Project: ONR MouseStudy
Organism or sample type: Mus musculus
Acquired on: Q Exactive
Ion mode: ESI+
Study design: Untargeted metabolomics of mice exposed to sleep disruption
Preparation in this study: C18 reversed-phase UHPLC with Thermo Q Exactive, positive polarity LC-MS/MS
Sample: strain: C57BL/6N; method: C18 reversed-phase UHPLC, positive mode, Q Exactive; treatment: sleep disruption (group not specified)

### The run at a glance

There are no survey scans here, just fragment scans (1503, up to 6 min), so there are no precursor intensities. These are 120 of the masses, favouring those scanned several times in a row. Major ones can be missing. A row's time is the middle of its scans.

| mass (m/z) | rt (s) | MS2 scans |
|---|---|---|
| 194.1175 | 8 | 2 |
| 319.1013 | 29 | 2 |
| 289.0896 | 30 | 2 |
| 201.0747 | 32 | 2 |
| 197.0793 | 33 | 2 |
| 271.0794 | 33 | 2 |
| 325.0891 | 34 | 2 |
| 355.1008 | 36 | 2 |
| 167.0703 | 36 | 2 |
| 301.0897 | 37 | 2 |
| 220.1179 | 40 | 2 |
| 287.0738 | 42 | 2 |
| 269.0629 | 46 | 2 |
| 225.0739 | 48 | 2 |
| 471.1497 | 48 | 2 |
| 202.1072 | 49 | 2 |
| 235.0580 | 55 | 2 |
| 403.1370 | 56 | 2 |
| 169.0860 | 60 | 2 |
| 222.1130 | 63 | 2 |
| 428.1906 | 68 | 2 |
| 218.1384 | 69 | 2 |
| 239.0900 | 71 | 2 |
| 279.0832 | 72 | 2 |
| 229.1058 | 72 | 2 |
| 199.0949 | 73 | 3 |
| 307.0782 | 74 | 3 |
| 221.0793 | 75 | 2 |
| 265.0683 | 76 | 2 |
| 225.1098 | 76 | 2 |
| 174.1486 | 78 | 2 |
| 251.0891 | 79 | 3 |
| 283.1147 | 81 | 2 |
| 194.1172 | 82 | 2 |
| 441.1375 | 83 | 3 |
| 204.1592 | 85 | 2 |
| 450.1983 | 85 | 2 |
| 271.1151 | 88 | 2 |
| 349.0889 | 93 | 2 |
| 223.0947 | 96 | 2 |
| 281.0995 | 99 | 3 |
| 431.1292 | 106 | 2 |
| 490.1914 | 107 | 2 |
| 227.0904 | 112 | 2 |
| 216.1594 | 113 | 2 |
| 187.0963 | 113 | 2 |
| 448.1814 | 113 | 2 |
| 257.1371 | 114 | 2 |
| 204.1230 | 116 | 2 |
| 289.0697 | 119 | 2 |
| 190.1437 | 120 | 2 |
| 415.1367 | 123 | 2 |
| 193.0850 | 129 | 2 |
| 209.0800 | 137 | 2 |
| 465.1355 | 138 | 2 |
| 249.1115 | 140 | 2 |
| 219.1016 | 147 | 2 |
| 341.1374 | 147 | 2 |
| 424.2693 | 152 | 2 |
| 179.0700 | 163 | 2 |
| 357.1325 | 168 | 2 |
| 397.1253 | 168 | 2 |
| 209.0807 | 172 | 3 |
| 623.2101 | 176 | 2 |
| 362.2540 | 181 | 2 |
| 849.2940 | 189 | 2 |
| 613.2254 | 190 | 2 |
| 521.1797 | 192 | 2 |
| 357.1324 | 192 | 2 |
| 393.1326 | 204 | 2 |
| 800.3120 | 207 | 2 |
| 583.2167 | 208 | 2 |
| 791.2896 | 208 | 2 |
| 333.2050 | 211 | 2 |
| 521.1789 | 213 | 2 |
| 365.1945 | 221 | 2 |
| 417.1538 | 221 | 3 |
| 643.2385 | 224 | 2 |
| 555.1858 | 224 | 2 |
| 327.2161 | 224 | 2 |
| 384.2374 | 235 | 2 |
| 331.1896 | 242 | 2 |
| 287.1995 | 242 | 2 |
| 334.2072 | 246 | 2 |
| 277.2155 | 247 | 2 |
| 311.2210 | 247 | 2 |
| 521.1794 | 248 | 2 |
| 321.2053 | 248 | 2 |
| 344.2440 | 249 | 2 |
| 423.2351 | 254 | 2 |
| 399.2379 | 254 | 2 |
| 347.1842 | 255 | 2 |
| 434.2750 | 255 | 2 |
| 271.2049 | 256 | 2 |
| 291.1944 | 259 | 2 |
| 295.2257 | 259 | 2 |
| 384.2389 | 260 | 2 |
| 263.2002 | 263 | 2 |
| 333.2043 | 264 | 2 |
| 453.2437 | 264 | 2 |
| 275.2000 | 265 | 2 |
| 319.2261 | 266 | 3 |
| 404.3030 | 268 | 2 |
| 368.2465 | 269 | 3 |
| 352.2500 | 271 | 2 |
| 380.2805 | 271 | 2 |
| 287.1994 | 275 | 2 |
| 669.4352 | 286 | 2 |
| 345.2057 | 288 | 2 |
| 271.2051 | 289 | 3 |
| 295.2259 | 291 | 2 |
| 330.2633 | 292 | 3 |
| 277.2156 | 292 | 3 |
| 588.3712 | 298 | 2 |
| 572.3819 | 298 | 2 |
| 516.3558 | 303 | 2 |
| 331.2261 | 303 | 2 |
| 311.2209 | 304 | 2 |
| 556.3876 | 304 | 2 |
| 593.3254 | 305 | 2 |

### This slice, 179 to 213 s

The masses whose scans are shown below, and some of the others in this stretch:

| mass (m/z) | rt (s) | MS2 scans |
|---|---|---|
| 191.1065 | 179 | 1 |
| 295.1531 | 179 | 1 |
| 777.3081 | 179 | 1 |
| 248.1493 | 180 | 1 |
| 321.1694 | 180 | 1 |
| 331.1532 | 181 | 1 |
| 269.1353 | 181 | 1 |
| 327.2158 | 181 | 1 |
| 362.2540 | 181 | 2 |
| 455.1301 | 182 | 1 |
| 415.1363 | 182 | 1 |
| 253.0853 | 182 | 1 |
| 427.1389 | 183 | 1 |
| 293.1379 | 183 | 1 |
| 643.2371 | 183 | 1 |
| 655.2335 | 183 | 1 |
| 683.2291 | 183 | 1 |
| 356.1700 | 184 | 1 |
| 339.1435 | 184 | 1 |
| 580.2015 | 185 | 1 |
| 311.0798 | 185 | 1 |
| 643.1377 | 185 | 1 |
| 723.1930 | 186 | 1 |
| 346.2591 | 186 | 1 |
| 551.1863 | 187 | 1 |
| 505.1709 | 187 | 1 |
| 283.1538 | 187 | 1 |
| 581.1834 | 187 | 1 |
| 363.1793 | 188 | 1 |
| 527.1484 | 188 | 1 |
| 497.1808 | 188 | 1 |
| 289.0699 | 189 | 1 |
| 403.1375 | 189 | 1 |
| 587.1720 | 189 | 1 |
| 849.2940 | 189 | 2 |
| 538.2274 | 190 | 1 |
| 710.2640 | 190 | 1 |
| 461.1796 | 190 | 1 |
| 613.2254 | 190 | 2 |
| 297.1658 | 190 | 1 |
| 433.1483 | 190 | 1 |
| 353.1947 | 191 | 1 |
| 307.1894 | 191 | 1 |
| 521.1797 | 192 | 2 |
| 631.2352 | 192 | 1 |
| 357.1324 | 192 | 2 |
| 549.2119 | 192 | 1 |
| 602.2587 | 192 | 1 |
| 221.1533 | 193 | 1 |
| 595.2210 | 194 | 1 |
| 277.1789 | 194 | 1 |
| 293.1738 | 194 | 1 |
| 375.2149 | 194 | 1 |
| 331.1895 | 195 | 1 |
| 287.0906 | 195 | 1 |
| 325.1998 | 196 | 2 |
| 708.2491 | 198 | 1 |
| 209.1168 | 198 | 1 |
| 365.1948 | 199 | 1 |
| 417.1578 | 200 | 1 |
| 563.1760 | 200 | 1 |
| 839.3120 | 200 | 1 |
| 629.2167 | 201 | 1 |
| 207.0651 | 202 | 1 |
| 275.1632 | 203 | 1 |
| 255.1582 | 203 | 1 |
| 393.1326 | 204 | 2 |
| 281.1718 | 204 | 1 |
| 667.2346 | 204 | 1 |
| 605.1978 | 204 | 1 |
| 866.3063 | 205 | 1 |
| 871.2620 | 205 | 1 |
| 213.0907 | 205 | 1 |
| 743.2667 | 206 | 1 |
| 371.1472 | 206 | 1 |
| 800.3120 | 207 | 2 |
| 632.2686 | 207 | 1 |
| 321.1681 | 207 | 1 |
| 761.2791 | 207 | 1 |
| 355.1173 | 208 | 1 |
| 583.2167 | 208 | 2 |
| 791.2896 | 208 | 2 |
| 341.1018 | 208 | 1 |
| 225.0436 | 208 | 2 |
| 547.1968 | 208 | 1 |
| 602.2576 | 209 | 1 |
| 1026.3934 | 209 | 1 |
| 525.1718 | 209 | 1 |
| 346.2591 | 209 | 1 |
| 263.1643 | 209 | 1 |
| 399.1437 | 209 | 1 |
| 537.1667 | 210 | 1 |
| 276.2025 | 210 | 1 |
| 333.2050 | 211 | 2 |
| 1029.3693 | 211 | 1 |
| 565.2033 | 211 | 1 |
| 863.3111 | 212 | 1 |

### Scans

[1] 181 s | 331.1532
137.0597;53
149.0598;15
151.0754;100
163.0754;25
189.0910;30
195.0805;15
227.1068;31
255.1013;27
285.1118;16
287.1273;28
Ion formula C19H23O5+; adduct and structure open. Confidence 1.00.
Assigned peaks: 137.0597 C8H9O2+ loss of C11H14O3 | 149.0598 C9H9O2+ loss of C10H14O3 | 151.0754 C9H11O2+ loss of C10H12O3 | 163.0754 C10H11O2+ loss of C9H12O3 | 189.0910 C12H13O2+ loss of C7H10O3 | 195.0805 C14H11O+ loss of C5H12O4 | 227.1068 C15H15O2+ loss of C4H8O3 | 255.1013 C16H15O3+ loss of C3H8O2 | 285.1118 C17H17O4+ loss of C2H6O | 287.1273 C17H19O4+ loss of C2H4O

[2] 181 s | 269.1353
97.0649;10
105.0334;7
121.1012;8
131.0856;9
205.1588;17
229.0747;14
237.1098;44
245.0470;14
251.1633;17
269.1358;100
Likely formula C12H22O5 ([M+Na]+, ion C12H22NaO5+). Confidence 0.98.
Assigned peaks: 97.0649 C6H9O+ loss of C6H13NaO4 | 105.0334 C7H5O+ | 121.1012 C9H13+ | 131.0856 C10H11+ | 237.1098 C11H18NaO4+ loss of CH4O | 269.1358 C12H22NaO5+ precursor

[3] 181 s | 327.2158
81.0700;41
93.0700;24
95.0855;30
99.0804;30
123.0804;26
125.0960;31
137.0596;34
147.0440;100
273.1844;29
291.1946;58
Likely formula C18H30O5 ([M+H]+, ion C18H31O5+). Confidence 0.77.
Assigned peaks: 81.0700 C6H9+ | 93.0700 C7H9+ | 95.0855 C7H11+ | 99.0804 C6H11O+ | 123.0804 C8H11O+ | 125.0960 C8H13O+ | 137.0596 C8H9O2+ loss of C10H22O3 | 147.0440 C9H7O2+ | 273.1844 C18H25O2+ loss of 3 H2O | 291.1946 C18H27O3+ loss of 2 H2O

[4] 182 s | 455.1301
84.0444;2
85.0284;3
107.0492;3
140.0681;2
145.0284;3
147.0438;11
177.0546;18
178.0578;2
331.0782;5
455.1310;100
Likely formula C22H24O9 ([M+Na]+, ion C22H24NaO9+). Confidence 0.85.
Assigned peaks: 85.0284 C4H5O2+ | 107.0492 C7H7O+ | 145.0284 C9H5O2+ | 147.0438 C9H7O2+ | 177.0546 C10H9O3+ | 331.0782 C15H16NaO7+ loss of C7H8O2 | 455.1310 C22H24NaO9+ precursor

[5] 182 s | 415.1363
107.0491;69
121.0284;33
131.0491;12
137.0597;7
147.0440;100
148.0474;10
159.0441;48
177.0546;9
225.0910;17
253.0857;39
Ion formula C22H23O8+; adduct and structure open. Confidence 0.98.
Assigned peaks: 107.0491 C7H7O+ | 121.0284 C7H5O2+ | 131.0491 C9H7O+ | 137.0597 C8H9O2+ | 147.0440 C9H7O2+ | 159.0441 C10H7O2+ | 177.0546 C10H9O3+ | 225.0910 C15H13O2+ loss of C7H10O6 | 253.0857 C16H13O3+ loss of C6H10O5

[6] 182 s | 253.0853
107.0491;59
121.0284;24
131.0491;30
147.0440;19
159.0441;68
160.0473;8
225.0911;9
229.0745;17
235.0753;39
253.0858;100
Ion formula C16H13O3+; adduct and structure open. Confidence 1.00.
Assigned peaks: 107.0491 C7H7O+ loss of C9H6O2 | 121.0284 C7H5O2+ loss of C9H8O | 131.0491 C9H7O+ loss of C7H6O2 | 147.0440 C9H7O2+ loss of C7H6O | 159.0441 C10H7O2+ loss of C6H6O | 225.0911 C15H13O2+ loss of CO | 235.0753 C16H11O2+ loss of H2O | 253.0858 C16H13O3+ precursor

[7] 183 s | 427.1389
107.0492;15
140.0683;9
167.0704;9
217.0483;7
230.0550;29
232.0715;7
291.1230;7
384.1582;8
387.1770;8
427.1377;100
Likely formula C21H24O8 ([M+Na]+, ion C21H24NaO8+). A better scan would help confirm this. Confidence 0.75.
Assigned peaks: 107.0492 C7H7O+ | 167.0704 C9H11O3+ | 230.0550 C11H11NaO4+• | 291.1230 C16H19O5+ loss of C5H5NaO3 | 427.1377 C21H24NaO8+ precursor

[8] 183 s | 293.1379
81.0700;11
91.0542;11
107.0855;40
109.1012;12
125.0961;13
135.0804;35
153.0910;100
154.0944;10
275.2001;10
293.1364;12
Best ion formula, uncertain: C16H21O5+. Confidence 0.80.
Assigned peaks: 81.0700 C6H9+ | 91.0542 C7H7+ | 107.0855 C8H11+ loss of C8H10O5 | 109.1012 C8H13+ loss of C8H8O5 | 125.0961 C8H13O+ loss of C8H8O4 | 135.0804 C9H11O+ loss of C7H10O4 | 153.0910 C9H13O2+ loss of C7H8O3 | 293.1364 C16H21O5+ precursor

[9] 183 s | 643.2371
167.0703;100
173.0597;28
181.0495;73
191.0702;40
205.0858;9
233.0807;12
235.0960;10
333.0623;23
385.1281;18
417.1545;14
Likely formula C33H38O13 ([M+H]+, ion C33H39O13+). Confidence 0.87. Likely class: Furanoid lignans.
Assigned peaks: 167.0703 C9H11O3+ | 173.0597 C11H9O2+ | 181.0495 C9H9O4+ | 191.0702 C11H11O3+ | 205.0858 C12H13O3+ | 233.0807 C13H13O4+ | 235.0960 C13H15O4+ | 333.0623 C16H13O8+ | 385.1281 C21H21O7+ | 417.1545 C22H25O8+

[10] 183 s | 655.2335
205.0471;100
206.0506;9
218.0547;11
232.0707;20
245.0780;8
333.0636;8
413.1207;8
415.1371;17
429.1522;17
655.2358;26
Likely formula C32H40O13 ([M+Na]+, ion C32H40NaO13+). Confidence 0.95.
Assigned peaks: 205.0471 C9H10NaO4+ | 218.0547 C10H11NaO4+• | 232.0707 C11H13NaO4+• | 245.0780 C12H14NaO4+ | 655.2358 C32H40NaO13+ precursor
Chance of each structure for C32H40O13 [M+Na]+: 8% COc1cc(C(O)C(CO)Oc2c(OC)cc(C(O)C(CO)Oc3c(OC)cc(C=CCO)cc3OC)cc2OC)ccc1O (in silico) | 3% COc1cc(C(O)C(CO)Oc2c(OC)cc(C=CCO)cc2OC)ccc1OC(CO)C(O)c1cc(OC)c(O)c(OC)c1 (in silico) | 89% none of these

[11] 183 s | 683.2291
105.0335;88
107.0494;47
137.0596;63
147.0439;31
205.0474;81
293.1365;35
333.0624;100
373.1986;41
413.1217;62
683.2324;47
Likely formula C33H40O14 ([M+Na]+, ion C33H40NaO14+). A better scan would help confirm this. Confidence 0.83.
Assigned peaks: 105.0335 C7H5O+ | 107.0494 C7H7O+ | 137.0596 C8H9O2+ | 147.0439 C9H7O2+ | 205.0474 C9H10NaO4+ | 333.0624 C16H13O8+ | 683.2324 C33H40NaO14+ precursor

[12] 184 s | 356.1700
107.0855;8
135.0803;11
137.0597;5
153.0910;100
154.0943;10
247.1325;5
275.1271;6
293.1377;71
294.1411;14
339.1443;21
Likely formula C17H22O7 ([M+NH4]+, ion C17H26NO7+). Confidence 0.98.
Assigned peaks: 107.0855 C8H11+ | 135.0803 C9H11O+ | 137.0597 C8H9O2+ | 153.0910 C9H13O2+ | 247.1325 C15H19O3+ loss of C2H7NO4 | 275.1271 C16H19O4+ | 293.1377 C16H21O5+ loss of CH5NO2 | 339.1443 C17H23O7+ loss of NH3

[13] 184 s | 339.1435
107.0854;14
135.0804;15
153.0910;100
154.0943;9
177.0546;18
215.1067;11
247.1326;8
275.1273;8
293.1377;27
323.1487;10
Comes out with scan 12, and the two masses fit one molecule, C17H22O7, as [M+NH4]+ there and [M+H]+ here. That would make the ion C17H23O7+.
Assigned peaks: 107.0854 C8H11+ | 135.0804 C9H11O+ | 153.0910 C9H13O2+ loss of C8H10O5 | 177.0546 C10H9O3+ loss of C7H14O4 | 215.1067 C14H15O2+ loss of C3H8O5 | 247.1326 C15H19O3+ loss of C2H4O4 | 275.1273 C16H19O4+ loss of CH2O2 + H2O | 293.1377 C16H21O5+ loss of CH2O2

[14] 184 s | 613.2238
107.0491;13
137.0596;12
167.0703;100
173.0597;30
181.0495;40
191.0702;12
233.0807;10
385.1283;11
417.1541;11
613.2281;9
Best ion formula, uncertain: C32H37O12+. Confidence 0.82. Likely class: Furanoid lignans.
Assigned peaks: 107.0491 C7H7O+ | 137.0596 C8H9O2+ | 167.0703 C9H11O3+ | 173.0597 C11H9O2+ | 181.0495 C9H9O4+ | 191.0702 C11H11O3+ | 233.0807 C13H13O4+ | 385.1283 C21H21O7+ | 417.1541 C22H25O8+ loss of C10H12O4 | 613.2281 C32H37O12+ precursor

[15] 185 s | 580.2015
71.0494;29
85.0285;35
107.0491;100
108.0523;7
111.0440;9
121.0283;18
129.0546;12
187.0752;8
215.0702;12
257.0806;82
Best ion formula, uncertain: C27H34NO13+. Confidence 0.80.
Assigned peaks: 71.0494 C4H7O+ | 85.0285 C4H5O2+ | 107.0491 C7H7O+ | 111.0440 C6H7O2+ | 121.0283 C7H5O2+ | 129.0546 C6H9O3+ | 187.0752 C12H11O2+ | 215.0702 C13H11O3+ | 257.0806 C15H13O4+

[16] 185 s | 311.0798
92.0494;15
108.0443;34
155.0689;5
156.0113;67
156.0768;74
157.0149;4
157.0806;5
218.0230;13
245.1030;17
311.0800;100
C12H14N4O4S, seen as [M+H]+. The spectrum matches Sulfadimethoxine, COc1cc(NS(=O)(=O)c2ccc(N)cc2)nc(OC)n1 (MSI level 2). Ambiguous: Sulfadoxine (COc1ncnc(NS(=O)(=O)c2ccc(N)cc2)c1OC) fits too. (Benzenoids > Benzene and substituted derivatives).
Assigned peaks: 92.0494 C6H6N+ | 108.0443 C6H6NO+ | 156.0113 C6H6NO2S+ loss of C6H9N3O2 | 156.0768 C6H10N3O2+ loss of C6H5NO2S | 218.0230 C6H8N3O4S+ loss of C6H7N | 245.1030 C12H13N4O2+ loss of H2O2S | 311.0800 C12H15N4O4S+ precursor

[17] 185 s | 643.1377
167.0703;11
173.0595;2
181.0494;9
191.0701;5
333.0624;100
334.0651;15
Appears at about the same time as scan 16, and the two masses fit one molecule, C12H14N4O4S, as [M+H]+ there and [2M+Na]+ here. [2M+Na]+ of C12H14N4O4S; best candidate, uncertain: Sulfadimethoxine, COc1cc(NS(=O)(=O)c2ccc(N)cc2)nc(OC)n1. This ion alone may not settle the call. Confidence 0.58.

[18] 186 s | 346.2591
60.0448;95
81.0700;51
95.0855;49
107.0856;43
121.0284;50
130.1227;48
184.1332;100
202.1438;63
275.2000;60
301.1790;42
Best ion formula, uncertain: C18H36NO5+. Confidence 0.79.
Assigned peaks: 60.0448 C2H6NO+ | 81.0700 C6H9+ | 95.0855 C7H11+ | 107.0856 C8H11+ | 121.0284 C7H5O2+ | 130.1227 C7H16NO+ | 184.1332 C10H18NO2+ loss of C8H18O3 | 202.1438 C10H20NO3+ loss of C8H16O2 | 275.2000 C18H27O2+

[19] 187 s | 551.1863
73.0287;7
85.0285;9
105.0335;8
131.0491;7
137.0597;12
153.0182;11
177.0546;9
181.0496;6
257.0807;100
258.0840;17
Best ion formula, uncertain: C25H31N2O12+. Confidence 0.57.
Assigned peaks: 73.0287 C3H5O2+ | 85.0285 C4H5O2+ | 105.0335 C7H5O+ | 131.0491 C9H7O+ | 137.0597 C8H9O2+ | 153.0182 C7H5O4+ | 177.0546 C10H9O3+ | 181.0496 C9H9O4+ | 257.0807 C15H13O4+

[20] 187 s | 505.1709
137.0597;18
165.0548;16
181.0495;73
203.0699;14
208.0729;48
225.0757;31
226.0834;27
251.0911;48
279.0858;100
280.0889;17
Best ion formula, uncertain: C25H29O11+. Confidence 0.82.
Assigned peaks: 137.0597 C8H9O2+ | 165.0548 C9H9O3+ | 181.0495 C9H9O4+ | 203.0699 C12H11O3+ | 208.0729 C11H12O4+• | 225.0757 C11H13O5+ | 226.0834 C11H14O5+• | 251.0911 C13H15O5+ | 279.0858 C14H15O6+

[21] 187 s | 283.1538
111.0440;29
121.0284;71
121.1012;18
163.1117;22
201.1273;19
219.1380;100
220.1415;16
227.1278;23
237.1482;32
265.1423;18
Ion formula C15H23O5+; adduct and structure open. Confidence 1.00.
Assigned peaks: 111.0440 C6H7O2+ loss of C9H16O3 | 121.0284 C7H5O2+ loss of C8H18O3 | 121.1012 C9H13+ loss of C6H10O5 | 163.1117 C11H15O+ loss of C4H8O4 | 201.1273 C14H17O+ | 219.1380 C14H19O2+ loss of CH2O2 + H2O | 227.1278 C12H19O4+ loss of C3H4O | 237.1482 C14H21O3+ loss of CH2O2 | 265.1423 C15H21O4+ loss of H2O

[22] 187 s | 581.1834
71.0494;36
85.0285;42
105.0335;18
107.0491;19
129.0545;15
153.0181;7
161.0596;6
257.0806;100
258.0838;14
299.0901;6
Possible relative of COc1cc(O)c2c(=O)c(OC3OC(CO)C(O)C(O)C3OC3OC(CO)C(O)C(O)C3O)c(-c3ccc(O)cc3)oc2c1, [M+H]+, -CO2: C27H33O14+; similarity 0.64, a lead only. Mass differences fit C12H20O10 to 257.0806. By mass alone: 85.0285 C4H5O2+.

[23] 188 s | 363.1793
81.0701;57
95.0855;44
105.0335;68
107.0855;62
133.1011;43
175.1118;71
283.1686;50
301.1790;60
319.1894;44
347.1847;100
Likely formula C20H26O6 ([M+H]+, ion C20H27O6+). Confidence 0.84.
Assigned peaks: 81.0701 C6H9+ | 95.0855 C7H11+ | 105.0335 C7H5O+ | 107.0855 C8H11+ | 133.1011 C10H13+ | 175.1118 C12H15O+ loss of C8H12O5 | 283.1686 C19H23O2+ loss of CH4O4 | 301.1790 C19H25O3+ loss of CH2O3 | 319.1894 C19H27O4+ loss of CO2

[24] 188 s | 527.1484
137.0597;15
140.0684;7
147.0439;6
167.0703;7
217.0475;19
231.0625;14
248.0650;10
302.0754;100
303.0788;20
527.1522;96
Best ion formula, uncertain: C25H28NaO11+. Confidence 0.79.
Assigned peaks: 137.0597 C8H9O2+ | 147.0439 C9H7O2+ | 167.0703 C9H11O3+ | 217.0475 C10H10NaO4+ | 231.0625 C11H12NaO4+ | 248.0650 C11H13NaO5+• | 302.0754 C14H15NaO6+• | 527.1522 C25H28NaO11+ precursor

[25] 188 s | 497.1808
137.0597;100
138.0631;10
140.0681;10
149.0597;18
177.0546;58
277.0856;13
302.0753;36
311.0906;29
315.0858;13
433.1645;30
Likely formula C27H28O9 ([M+H]+, ion C27H29O9+). Confidence 0.88.
Assigned peaks: 137.0597 C8H9O2+ | 149.0597 C9H9O2+ | 177.0546 C10H9O3+ | 277.0856 C18H13O3+ | 311.0906 C18H15O5+ loss of C9H14O4 | 315.0858 C17H15O6+ loss of C10H14O3 | 433.1645 C26H25O6+ loss of CH2O2 + H2O

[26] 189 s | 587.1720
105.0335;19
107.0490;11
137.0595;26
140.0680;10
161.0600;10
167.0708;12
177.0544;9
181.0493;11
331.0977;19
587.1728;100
No confident match or formula.

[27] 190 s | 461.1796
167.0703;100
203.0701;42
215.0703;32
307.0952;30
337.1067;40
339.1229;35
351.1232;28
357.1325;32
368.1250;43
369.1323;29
Likely formula C24H28O9 ([M+H]+, ion C24H29O9+). Confidence 0.88.
Assigned peaks: 167.0703 C9H11O3+ | 203.0701 C12H11O3+ | 215.0703 C13H11O3+ | 339.1229 C20H19O5+ loss of C4H10O4 | 351.1232 C21H19O5+ | 357.1325 C20H21O6+ loss of C4H8O3 | 368.1250 C21H20O6+• | 369.1323 C21H21O6+ loss of C3H8O3

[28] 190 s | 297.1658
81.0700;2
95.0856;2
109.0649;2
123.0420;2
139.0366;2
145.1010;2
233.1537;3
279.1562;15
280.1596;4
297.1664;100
Likely formula C14H26O5 ([M+Na]+, ion C14H26NaO5+). A better scan would help confirm this. Confidence 0.82.
Assigned peaks: 81.0700 C6H9+ | 95.0856 C7H11+ | 109.0649 C7H9O+ | 123.0420 C5H8NaO2+ loss of C9H18O3 | 139.0366 C5H8NaO3+ loss of C9H18O2 | 145.1010 C11H13+ | 279.1562 C14H24NaO4+ loss of H2O | 297.1664 C14H26NaO5+ precursor
Chance of each structure for C14H26O5 [M+Na]+: 15% 7-hydroxytetradecanedioic acid, O=C(O)CCCCCCC(O)CCCCCC(=O)O | 4% 3-hydroxytetradecanedioic acid, O=C(O)CCCCCCCCCCC(O)CC(=O)O | 3% 5-hydroxytetradecanedioic acid, O=C(O)CCCCCCCCC(O)CCCC(=O)O | 78% none of these

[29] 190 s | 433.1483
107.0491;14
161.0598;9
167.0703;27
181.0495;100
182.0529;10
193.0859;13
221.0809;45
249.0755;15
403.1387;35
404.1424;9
Likely formula C22H24O9 ([M+H]+, ion C22H25O9+). Confidence 0.86.
Assigned peaks: 107.0491 C7H7O+ | 161.0598 C10H9O2+ | 167.0703 C9H11O3+ | 181.0495 C9H9O4+ | 193.0859 C11H13O3+ | 221.0809 C12H13O4+ | 249.0755 C13H13O5+ loss of C9H12O4 | 403.1387 C21H23O8+ loss of CH2O

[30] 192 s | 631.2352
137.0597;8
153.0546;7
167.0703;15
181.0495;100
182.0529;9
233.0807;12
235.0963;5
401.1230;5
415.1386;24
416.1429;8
Tentatively COc1cc(C(O)C(CO)Oc2c(OC)cc(C3OCC(C(=O)c4cc(OC)c(O)c(OC)c4)C3CO)cc2OC)ccc1O or a related isomer (C32H38O13, [M+H]+). Confidence 0.50. Likely class: Furanoid lignans.
Assigned peaks: 137.0597 C8H9O2+ | 153.0546 C8H9O3+ | 167.0703 C9H11O3+ | 181.0495 C9H9O4+ | 233.0807 C13H13O4+ | 235.0963 C13H15O4+ | 401.1230 C21H21O8+ | 415.1386 C22H23O8+
Chance of each structure for C32H38O13 [M+H]+: 25% COc1cc(C(O)C(CO)Oc2c(OC)cc(C3OCC(C(=O)c4cc(OC)c(O)c(OC)c4)C3CO)cc2OC)ccc1O | 75% none of these

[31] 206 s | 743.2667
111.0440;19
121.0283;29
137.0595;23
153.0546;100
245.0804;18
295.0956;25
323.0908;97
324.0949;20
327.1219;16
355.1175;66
Best ion formula, uncertain: C41H43O13+. This ion alone may not settle the call. Confidence 0.73.
Assigned peaks: 111.0440 C6H7O2+ | 121.0283 C7H5O2+ | 137.0595 C8H9O2+ | 153.0546 C8H9O3+ | 245.0804 C14H13O4+ | 295.0956 C18H15O4+ | 323.0908 C19H15O5+ | 327.1219 C19H19O5+ | 355.1175 C20H19O6+

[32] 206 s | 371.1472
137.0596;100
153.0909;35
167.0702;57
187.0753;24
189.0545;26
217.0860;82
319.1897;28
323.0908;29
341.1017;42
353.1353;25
Best ion formula, uncertain: C21H23O6+. Confidence 0.63.
Assigned peaks: 137.0596 C8H9O2+ | 153.0909 C9H13O2+ | 167.0702 C9H11O3+ | 187.0753 C12H11O2+ loss of C9H12O4 | 189.0545 C11H9O3+ loss of C10H14O3 | 217.0860 C13H13O3+ loss of C8H10O3 | 323.0908 C19H15O5+ | 341.1017 C19H17O6+ loss of C2H6

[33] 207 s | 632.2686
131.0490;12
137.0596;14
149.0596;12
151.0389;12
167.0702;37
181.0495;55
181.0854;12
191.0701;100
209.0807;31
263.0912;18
Tentatively buddlenol C, COc1cc(C(O)C(CO)Oc2c(OC)cc(C3OCC4C(c5cc(OC)c(O)c(OC)c5)OCC34)cc2OC)ccc1O or a related isomer (C32H38O12, [M+NH4]+). Confidence 0.52. Likely class: Furanoid lignans.
Assigned peaks: 131.0490 C9H7O+ | 137.0596 C8H9O2+ | 149.0596 C9H9O2+ | 151.0389 C8H7O3+ | 167.0702 C9H11O3+ | 181.0495 C9H9O4+ | 181.0854 C10H13O3+ | 191.0701 C11H11O3+ | 209.0807 C11H13O4+ | 263.0912 C14H15O5+

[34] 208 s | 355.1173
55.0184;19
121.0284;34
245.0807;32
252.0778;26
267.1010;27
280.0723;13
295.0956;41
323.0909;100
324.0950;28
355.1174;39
Likely formula C20H18O6 ([M+H]+, ion C20H19O6+). Confidence 0.75.
Assigned peaks: 55.0184 C3H3O+ | 121.0284 C7H5O2+ | 245.0807 C14H13O4+ loss of C6H6O2 | 252.0778 C16H12O3+• | 267.1010 C17H15O3+ loss of C3H4O3 | 280.0723 C17H12O4+• | 295.0956 C18H15O4+ loss of C2H4O2 | 323.0909 C19H15O5+ loss of CH4O | 355.1174 C20H19O6+ precursor
Chance of each structure for C20H18O6 [M+H]+: 8% COC1=C(c2ccc(O)cc2)C2(CO2)C(OC)(c2ccc(O)cc2)C1=O | 3% 3-Hydroxyterphenyllin, COc1cc(-c2ccc(O)cc2)c(OC)c(O)c1-c1ccc(O)c(O)c1 | 89% none of these

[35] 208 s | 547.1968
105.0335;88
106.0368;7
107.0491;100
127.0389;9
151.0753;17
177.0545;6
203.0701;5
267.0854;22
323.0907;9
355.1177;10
Formula candidates: C31H31O9+ 0.20.

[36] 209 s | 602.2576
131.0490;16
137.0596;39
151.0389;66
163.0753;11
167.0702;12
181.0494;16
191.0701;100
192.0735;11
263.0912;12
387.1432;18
Tentatively COc1ccc(C2OCC3C(c4cc(OC)c(OC(CO)C(O)c5ccc(O)c(OC)c5)c(OC)c4)OCC23)cc1O or a related isomer (C31H36O11, [M+NH4]+). Confidence 0.51. Likely class: Furanoid lignans.
Assigned peaks: 131.0490 C9H7O+ | 137.0596 C8H9O2+ | 151.0389 C8H7O3+ | 163.0753 C10H11O2+ | 167.0702 C9H11O3+ | 181.0494 C9H9O4+ | 191.0701 C11H11O3+ | 263.0912 C14H15O5+ | 387.1432 C21H23O7+

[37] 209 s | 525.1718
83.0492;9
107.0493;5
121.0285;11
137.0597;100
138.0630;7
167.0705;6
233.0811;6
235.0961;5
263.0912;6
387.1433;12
Formula candidates: C28H29O10+ 0.15.

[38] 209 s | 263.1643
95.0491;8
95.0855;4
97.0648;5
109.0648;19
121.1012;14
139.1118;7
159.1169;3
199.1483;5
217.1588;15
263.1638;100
Likely formula C16H22O3 ([M+H]+, ion C16H23O3+). Confidence 0.97.
Assigned peaks: 95.0491 C6H7O+ loss of C10H16O2 | 95.0855 C7H11+ loss of C9H12O3 | 97.0648 C6H9O+ loss of C10H14O2 | 109.0648 C7H9O+ loss of C9H14O2 | 121.1012 C9H13+ loss of C7H10O3 | 139.1118 C9H15O+ loss of C7H8O2 | 159.1169 C12H15+ loss of C4H8O3 | 199.1483 C15H19+ loss of CH2O2 + H2O | 217.1588 C15H21O+ loss of CH2O2 | 263.1638 C16H23O3+ precursor

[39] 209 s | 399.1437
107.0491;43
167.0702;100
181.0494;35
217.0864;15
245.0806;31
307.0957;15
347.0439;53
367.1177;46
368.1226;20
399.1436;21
Likely calcium adduct ion: CaC16H27N2O7+. Confidence 0.52.

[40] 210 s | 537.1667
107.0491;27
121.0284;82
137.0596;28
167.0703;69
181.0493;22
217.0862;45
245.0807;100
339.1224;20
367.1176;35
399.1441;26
No confident match or formula.

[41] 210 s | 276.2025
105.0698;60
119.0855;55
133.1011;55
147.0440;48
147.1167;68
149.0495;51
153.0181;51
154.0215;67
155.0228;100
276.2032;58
Unassigned.

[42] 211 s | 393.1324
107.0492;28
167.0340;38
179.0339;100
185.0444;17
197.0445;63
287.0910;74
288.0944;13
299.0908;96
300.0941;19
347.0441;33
Likely formula C23H20O6 ([M+H]+, ion C23H21O6+). Confidence 0.96. Likely class: Diarylheptanoids.
Assigned peaks: 107.0492 C7H7O+ | 167.0340 C8H7O4+ | 179.0339 C9H7O4+ | 185.0444 C8H9O5+ | 197.0445 C9H9O5+ loss of C14H12O | 287.0910 C16H15O5+ loss of C7H6O | 299.0908 C17H15O5+ loss of C6H6O
Chance of each structure for C23H20O6 [M+H]+: 17% COc1cc(O)c(Cc2ccccc2O)c(O)c1C(=O)C=Cc1ccc(O)cc1 | 14% methylphelligrin A, COc1cc2c(c(O)c1Cc1ccccc1O)C(=O)CC(c1ccc(O)cc1)O2 | 11% Methylphelligrin B, COc1cc(O)c2c(c1Cc1ccccc1O)OC(c1ccc(O)cc1)CC2=O | 10% COc1cc(O)c(Cc2ccccc2O)c2c1C(=O)CC(c1ccc(O)cc1)O2 (in silico) | 48% none of these

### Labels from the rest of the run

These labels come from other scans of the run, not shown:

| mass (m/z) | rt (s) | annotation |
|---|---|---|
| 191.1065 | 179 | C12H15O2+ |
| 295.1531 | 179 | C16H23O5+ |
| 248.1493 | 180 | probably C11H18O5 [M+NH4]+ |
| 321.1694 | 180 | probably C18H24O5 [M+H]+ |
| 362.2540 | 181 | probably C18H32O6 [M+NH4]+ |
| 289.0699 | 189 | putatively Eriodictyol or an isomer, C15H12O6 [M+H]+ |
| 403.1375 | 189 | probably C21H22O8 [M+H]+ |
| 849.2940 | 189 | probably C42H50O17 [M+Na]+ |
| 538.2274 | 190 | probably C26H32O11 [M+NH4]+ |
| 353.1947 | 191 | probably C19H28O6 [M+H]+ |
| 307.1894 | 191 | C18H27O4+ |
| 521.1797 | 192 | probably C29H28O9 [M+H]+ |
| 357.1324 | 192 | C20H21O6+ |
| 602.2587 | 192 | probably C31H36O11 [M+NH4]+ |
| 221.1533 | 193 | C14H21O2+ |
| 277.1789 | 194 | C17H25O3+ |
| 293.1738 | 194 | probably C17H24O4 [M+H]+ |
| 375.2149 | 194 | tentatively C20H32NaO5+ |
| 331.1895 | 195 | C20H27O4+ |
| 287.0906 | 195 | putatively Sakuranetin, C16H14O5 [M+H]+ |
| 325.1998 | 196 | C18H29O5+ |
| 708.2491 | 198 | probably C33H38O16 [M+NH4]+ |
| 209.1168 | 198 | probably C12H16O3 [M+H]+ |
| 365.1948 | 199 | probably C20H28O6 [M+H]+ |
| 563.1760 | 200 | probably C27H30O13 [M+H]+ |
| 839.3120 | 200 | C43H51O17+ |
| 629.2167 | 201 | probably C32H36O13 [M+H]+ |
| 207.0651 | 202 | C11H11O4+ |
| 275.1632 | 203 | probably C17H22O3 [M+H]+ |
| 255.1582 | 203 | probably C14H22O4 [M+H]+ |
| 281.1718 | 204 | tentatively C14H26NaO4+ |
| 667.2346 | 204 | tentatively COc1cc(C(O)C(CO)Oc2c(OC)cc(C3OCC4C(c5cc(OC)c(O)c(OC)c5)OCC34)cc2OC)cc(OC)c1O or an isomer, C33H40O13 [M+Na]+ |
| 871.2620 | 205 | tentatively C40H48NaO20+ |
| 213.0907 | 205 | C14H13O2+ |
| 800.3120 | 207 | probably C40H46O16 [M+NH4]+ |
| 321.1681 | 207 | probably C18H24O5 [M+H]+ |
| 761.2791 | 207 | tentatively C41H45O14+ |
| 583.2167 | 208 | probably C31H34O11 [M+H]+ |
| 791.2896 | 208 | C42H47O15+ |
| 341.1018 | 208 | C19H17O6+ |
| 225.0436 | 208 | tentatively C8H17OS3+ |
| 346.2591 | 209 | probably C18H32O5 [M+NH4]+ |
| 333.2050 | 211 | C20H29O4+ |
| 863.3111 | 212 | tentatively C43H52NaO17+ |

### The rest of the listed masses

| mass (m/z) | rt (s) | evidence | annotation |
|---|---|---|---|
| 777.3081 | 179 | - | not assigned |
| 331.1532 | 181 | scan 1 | C19H23O5+ |
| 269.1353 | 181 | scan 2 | probably C12H22O5 [M+Na]+ |
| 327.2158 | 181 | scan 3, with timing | probably [M+H-H2O]+ of the molecule that gives 362.2540 (C18H32O6) |
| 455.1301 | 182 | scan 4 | probably C22H24O9 [M+Na]+ |
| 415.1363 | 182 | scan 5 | C22H23O8+ |
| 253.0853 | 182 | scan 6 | C16H13O3+ |
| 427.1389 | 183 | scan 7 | probably C21H24O8 [M+Na]+ |
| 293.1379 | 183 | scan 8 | tentatively C16H21O5+ |
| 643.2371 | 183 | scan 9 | probably C33H38O13 [M+H]+ |
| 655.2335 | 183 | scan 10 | probably C32H40O13 [M+Na]+ |
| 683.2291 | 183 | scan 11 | probably C33H40O14 [M+Na]+ |
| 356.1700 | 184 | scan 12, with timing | probably [M+NH4]+ of the molecule that gives 339.1435 (C17H22O7) |
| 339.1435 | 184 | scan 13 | probably C17H22O7 [M+H]+ |
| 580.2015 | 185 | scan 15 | tentatively C27H34NO13+ |
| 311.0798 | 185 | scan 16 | putatively Sulfadimethoxine or an isomer, C12H14N4O4S [M+H]+, often an added standard |
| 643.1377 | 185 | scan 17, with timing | probably [2M+Na]+ of the molecule that gives 311.0798 (putatively Sulfadimethoxine or an isomer), often an added standard |
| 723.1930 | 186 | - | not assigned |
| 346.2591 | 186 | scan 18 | tentatively C18H36NO5+ |
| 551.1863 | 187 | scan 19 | tentatively C25H31N2O12+ |
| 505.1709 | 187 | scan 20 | tentatively C25H29O11+ |
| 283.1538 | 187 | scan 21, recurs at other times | C15H23O5+ (perhaps background, or a peak's tail) |
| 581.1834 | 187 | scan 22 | not assigned |
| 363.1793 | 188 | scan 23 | probably C20H26O6 [M+H]+ |
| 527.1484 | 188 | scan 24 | tentatively C25H28NaO11+ |
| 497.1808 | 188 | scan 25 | probably C27H28O9 [M+H]+ |
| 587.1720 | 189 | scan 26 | not assigned |
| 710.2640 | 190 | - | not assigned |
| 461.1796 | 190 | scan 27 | probably C24H28O9 [M+H]+ |
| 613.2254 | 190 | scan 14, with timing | probably [M+H-H2O]+ of the molecule that gives 631.2352 (C32H38O13) |
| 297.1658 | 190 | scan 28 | probably C14H26O5 [M+Na]+ |
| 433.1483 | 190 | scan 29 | probably C22H24O9 [M+H]+ |
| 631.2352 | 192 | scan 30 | tentatively COc1cc(C(O)C(CO)Oc2c(OC)cc(C3OCC(C(=O)c4cc(OC)c(O)c(OC)c4)C3CO)cc2OC)ccc1O or an isomer, C32H38O13 [M+H]+ |
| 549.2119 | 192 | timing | probably [M+H-2H2O]+ of the molecule that gives 602.2587 (C31H36O11) |
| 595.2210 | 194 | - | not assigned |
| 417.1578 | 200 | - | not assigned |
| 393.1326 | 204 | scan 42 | probably C23H20O6 [M+H]+ |
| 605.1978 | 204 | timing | probably [M+Na]+ of the molecule that gives 583.2167 (C31H34O11) |
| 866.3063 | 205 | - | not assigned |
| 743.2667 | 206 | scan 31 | tentatively C41H43O13+ |
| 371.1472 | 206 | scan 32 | tentatively C21H23O6+ |
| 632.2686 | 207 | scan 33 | tentatively buddlenol C or an isomer, C32H38O12 [M+NH4]+ |
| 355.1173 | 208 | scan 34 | probably C20H18O6 [M+H]+ |
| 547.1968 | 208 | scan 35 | not assigned |
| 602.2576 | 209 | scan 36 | tentatively COc1ccc(C2OCC3C(c4cc(OC)c(OC(CO)C(O)c5ccc(O)c(OC)c5)c(OC)c4)OCC23)cc1O or an isomer, C31H36O11 [M+NH4]+ |
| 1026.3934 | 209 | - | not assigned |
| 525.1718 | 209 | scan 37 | not assigned |
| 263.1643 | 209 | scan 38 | probably C16H22O3 [M+H]+ |
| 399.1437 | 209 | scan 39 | probably a calcium adduct ion |
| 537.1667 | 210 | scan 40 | not assigned |
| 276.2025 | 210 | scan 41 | not assigned |
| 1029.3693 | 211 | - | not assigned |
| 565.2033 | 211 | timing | probably [M+H-H2O]+ of the molecule that gives 583.2167 (C31H34O11) |

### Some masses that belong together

- At 181 s, 2 masses probably come from one molecule, C18H32O6: 362.2540 [M+NH4]+ and 327.2158 [M+H-H2O]+.
- At 184 s, 2 masses probably come from one molecule, C17H22O7: 339.1435 [M+H]+ and 356.1700 [M+NH4]+.
- At 185 s, 2 masses probably come from one molecule, putatively Sulfadimethoxine or an isomer (C12H14N4O4S), often an added standard: 311.0798 [M+H]+ and 643.1377 [2M+Na]+.
- At 192 s, 2 masses probably come from one molecule, tentatively COc1cc(C(O)C(CO)Oc2c(OC)cc(C3OCC(C(=O)c4cc(OC)c(O)c(OC)c4)C3CO)cc2OC)ccc1O or an isomer (C32H38O13): 631.2352 [M+H]+ and 613.2254 [M+H-H2O]+.
- At 192 s, 2 masses probably come from one molecule, C31H36O11: 602.2587 [M+NH4]+ and 549.2119 [M+H-2H2O]+.
- At 208 s, 3 masses probably come from one molecule, C31H34O11: 583.2167 [M+H]+, 605.1978 [M+Na]+ and 565.2033 [M+H-H2O]+.